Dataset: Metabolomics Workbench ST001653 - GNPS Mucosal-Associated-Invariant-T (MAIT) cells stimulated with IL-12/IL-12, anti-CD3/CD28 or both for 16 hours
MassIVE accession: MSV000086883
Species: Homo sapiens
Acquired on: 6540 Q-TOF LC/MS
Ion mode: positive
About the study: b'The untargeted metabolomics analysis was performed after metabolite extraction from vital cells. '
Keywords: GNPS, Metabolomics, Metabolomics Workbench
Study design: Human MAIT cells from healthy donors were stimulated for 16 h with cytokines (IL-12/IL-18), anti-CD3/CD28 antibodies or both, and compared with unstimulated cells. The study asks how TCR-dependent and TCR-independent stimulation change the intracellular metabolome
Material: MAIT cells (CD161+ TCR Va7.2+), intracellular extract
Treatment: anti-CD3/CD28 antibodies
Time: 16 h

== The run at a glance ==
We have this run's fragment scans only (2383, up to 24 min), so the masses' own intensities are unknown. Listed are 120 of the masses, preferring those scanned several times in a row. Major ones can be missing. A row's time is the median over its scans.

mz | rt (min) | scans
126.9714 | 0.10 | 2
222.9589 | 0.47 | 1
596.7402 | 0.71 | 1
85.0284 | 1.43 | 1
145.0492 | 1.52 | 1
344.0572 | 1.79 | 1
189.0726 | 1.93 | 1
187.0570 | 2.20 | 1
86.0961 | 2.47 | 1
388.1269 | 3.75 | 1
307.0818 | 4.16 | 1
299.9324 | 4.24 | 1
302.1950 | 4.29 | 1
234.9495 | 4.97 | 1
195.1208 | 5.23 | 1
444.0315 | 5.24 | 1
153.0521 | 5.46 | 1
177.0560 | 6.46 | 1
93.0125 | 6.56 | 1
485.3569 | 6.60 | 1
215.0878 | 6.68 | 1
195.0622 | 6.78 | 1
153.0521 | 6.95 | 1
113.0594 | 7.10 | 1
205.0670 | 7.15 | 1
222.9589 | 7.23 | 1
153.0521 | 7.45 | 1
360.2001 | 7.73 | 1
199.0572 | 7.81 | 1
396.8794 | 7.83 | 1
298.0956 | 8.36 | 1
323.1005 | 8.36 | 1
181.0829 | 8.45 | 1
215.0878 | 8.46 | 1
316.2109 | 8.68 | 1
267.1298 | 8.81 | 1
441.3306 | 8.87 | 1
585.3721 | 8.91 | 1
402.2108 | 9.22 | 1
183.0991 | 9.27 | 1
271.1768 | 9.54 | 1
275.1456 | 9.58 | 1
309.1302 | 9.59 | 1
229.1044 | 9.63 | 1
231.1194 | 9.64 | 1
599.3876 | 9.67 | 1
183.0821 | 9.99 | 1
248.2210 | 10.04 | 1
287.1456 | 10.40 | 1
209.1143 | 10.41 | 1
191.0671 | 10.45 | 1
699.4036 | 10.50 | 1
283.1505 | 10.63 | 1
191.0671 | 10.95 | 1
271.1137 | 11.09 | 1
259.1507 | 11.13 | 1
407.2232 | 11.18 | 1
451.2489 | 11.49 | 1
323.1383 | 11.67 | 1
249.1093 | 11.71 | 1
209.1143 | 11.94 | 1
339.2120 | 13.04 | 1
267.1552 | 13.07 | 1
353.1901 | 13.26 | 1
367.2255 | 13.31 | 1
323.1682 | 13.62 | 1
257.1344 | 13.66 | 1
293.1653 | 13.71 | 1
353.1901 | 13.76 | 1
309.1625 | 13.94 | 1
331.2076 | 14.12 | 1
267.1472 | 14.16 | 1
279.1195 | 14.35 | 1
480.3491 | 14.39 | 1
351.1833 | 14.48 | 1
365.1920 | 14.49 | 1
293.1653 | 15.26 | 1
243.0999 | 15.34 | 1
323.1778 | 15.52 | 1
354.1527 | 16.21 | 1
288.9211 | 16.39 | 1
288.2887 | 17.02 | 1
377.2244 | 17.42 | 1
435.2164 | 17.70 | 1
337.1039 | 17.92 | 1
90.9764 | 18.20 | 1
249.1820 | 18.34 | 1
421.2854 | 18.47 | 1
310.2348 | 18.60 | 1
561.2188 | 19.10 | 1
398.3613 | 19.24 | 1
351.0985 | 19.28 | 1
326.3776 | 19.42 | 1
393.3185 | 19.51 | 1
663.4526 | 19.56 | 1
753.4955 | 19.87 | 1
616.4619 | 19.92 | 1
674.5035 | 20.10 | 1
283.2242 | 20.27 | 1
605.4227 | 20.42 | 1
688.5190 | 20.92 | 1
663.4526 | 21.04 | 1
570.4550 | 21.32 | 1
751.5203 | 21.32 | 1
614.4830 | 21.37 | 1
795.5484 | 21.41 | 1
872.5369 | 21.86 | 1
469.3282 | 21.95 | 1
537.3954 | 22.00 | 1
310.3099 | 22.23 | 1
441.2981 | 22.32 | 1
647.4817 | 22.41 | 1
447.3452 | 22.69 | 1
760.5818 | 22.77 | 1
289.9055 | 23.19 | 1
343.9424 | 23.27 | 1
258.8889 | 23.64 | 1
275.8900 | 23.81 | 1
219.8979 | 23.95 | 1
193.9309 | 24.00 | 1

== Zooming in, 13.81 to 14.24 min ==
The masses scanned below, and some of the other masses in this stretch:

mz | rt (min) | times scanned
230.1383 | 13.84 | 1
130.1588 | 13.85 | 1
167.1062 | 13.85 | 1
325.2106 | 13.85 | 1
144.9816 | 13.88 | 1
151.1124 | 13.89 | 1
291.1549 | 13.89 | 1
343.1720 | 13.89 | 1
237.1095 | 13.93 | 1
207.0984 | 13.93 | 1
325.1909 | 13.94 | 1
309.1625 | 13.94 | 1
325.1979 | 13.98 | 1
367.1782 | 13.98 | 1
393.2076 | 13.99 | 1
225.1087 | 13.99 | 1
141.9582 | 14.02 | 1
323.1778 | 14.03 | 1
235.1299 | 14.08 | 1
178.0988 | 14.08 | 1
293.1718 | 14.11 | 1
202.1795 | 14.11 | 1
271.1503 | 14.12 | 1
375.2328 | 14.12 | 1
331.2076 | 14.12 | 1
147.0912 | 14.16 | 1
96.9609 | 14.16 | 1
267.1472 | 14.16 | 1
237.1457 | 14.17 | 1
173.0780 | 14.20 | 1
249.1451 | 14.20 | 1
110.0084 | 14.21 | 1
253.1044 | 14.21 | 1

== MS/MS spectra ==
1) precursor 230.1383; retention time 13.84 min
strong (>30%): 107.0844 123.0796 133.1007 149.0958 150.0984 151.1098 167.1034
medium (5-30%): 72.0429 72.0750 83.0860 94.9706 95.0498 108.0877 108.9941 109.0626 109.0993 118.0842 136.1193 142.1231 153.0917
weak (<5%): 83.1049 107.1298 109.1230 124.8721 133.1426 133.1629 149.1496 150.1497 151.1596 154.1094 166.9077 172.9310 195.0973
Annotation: Ion formula C11H20NO4+; adduct and structure open.

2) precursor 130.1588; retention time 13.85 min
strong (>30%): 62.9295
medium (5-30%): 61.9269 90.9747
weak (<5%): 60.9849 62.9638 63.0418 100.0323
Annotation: Tentative composition C8H20N+. Much of the strong signal is not assigned to this ion.

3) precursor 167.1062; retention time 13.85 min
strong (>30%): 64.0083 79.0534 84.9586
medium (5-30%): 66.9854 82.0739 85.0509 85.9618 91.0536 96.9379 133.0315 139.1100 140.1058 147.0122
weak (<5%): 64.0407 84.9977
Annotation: Tentative composition C10H15O2+. A better scan would help confirm this. Much of the strong signal is not assigned to this ion.

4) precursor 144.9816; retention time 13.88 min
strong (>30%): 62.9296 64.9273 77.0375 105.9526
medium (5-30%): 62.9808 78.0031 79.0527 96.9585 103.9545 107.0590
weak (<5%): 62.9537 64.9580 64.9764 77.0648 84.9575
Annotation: Reads as inorganic or metal-containing ion.

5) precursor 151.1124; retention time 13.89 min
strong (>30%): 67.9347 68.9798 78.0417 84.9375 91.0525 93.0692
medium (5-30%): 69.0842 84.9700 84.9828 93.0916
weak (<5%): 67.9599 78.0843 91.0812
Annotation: Tentative composition C10H15O+. A better scan would help confirm this. Much of the strong signal is not assigned to this ion.

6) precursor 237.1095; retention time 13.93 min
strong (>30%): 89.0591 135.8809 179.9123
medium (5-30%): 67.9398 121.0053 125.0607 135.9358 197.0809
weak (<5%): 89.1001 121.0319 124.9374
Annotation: Tentative composition C11H18NaO4+. A better scan would help confirm this. Much of the strong signal is not assigned to this ion.

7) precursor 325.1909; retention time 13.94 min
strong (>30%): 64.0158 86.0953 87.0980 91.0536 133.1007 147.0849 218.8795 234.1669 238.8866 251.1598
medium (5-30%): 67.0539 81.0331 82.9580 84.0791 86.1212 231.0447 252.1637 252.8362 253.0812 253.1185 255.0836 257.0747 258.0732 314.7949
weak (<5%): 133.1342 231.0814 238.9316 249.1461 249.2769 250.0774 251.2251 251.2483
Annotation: Tentative composition C20H25N2O2+. Much of the strong signal is not assigned to this ion.

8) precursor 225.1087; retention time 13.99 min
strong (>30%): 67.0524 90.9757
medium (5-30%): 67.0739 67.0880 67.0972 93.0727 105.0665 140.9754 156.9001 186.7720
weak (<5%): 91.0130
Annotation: Tentative composition C10H18NaO4+. A better scan would help confirm this.

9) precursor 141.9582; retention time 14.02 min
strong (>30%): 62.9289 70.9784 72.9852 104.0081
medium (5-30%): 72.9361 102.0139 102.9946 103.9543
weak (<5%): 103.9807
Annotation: Reads as inorganic or metal-containing ion.

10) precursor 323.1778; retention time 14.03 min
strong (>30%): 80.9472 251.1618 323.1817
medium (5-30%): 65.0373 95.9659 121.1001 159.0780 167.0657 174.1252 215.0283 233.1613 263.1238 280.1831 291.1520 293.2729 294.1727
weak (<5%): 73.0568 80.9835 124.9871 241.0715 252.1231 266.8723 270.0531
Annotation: Losses from the precursor: CH4O to 291.1520. No confident formula. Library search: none.

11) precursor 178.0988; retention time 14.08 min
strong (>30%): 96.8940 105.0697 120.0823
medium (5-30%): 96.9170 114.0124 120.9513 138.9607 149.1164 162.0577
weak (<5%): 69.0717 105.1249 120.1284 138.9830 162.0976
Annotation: No confident formula. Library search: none.

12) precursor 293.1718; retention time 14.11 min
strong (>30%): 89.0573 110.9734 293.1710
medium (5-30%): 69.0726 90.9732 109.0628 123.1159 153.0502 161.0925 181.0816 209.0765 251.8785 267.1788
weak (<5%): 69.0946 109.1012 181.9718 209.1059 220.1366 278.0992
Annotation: Tentative composition C15H26NaO4+.

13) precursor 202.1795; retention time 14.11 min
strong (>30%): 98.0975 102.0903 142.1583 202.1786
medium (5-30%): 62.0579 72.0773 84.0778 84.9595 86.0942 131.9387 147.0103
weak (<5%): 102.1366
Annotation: [M+H]+ of C11H23NO2; best candidate, uncertain: 4-Hydroxy-1-(2-hydroxyethyl)-2,2,6,6-tetramethylpiperidine, CC1(C)CC(O)CC(C)(C)N1CCO.
Possible structures for C11H23NO2 [M+H]+ (probability): 4-Hydroxy-1-(2-hydroxyethyl)-2,2,6,6-tetramethylpiperidine, CC1(C)CC(O)CC(C)(C)N1CCO: 57% | not listed: 43%
Annotated peaks: 102.0903 C5H12NO+ | 142.1583 C9H20N+ | 202.1786 precursor

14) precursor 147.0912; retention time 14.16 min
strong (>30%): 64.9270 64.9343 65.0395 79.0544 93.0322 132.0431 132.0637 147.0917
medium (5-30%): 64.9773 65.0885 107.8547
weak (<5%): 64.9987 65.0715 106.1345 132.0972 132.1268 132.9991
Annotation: Tentative composition C9H11N2+. A better scan would help confirm this. Much of the strong signal is not assigned to this ion.

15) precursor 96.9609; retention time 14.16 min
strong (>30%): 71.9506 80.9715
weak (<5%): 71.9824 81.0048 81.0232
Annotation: Reads as inorganic or metal-containing ion.

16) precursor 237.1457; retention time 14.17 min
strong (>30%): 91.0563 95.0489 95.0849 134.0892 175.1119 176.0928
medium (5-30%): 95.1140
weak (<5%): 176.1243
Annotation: Tentative composition C12H22NaO3+.
Annotated peaks: 95.0489 C6H7O+ | 95.0849 C7H11+

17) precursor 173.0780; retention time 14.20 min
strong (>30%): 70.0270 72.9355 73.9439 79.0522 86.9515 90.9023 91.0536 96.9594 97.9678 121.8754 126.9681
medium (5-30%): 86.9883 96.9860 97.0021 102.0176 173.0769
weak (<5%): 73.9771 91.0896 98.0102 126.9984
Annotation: No confident formula. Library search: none.

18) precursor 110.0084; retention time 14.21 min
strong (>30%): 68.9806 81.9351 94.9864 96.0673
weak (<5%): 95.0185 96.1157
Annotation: Reads as inorganic or metal-containing ion.

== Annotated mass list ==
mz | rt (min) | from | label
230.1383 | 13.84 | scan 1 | probably C11H20NO4+
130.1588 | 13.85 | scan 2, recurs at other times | tentatively C8H20N+ (the spectrum may be mixed) (perhaps background, or a peak's tail)
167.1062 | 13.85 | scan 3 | tentatively C10H15O2+ (the spectrum may be mixed)
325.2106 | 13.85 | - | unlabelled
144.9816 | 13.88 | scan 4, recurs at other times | probably an inorganic or metal-containing ion (perhaps background, or a peak's tail)
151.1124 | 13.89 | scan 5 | tentatively C10H15O+ (the spectrum may be mixed)
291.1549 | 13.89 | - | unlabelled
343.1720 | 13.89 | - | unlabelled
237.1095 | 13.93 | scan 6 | tentatively C11H18NaO4+ (the spectrum may be mixed)
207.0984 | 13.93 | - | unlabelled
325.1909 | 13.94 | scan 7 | tentatively C20H25N2O2+ (the spectrum may be mixed)
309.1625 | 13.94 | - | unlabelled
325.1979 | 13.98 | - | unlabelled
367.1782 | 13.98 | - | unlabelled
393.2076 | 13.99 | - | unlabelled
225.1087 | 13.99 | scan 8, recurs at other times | tentatively C10H18NaO4+ (perhaps background, or a peak's tail)
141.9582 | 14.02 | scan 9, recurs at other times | probably an inorganic or metal-containing ion (perhaps background, or a peak's tail)
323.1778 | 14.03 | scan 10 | unlabelled
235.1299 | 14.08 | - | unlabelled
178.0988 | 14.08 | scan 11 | unlabelled
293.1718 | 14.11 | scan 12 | tentatively C15H26NaO4+
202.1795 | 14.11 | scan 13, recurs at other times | tentatively 4-Hydroxy-1-(2-hydroxyethyl)-2,2,6,6-tetramethylpiperidine, C11H23NO2 [M+H]+, usually a lab contaminant (perhaps background, or a peak's tail)
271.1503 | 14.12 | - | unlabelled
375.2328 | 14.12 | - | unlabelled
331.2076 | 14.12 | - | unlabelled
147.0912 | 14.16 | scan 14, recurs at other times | tentatively C9H11N2+ (the spectrum may be mixed) (perhaps background, or a peak's tail)
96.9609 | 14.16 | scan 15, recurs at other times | probably an inorganic or metal-containing ion (perhaps background, or a peak's tail)
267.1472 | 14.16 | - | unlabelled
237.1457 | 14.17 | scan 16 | tentatively C12H22NaO3+
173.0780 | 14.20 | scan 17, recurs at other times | unlabelled (perhaps background, or a peak's tail)
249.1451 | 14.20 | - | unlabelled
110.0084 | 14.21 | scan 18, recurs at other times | probably an inorganic or metal-containing ion (perhaps background, or a peak's tail)
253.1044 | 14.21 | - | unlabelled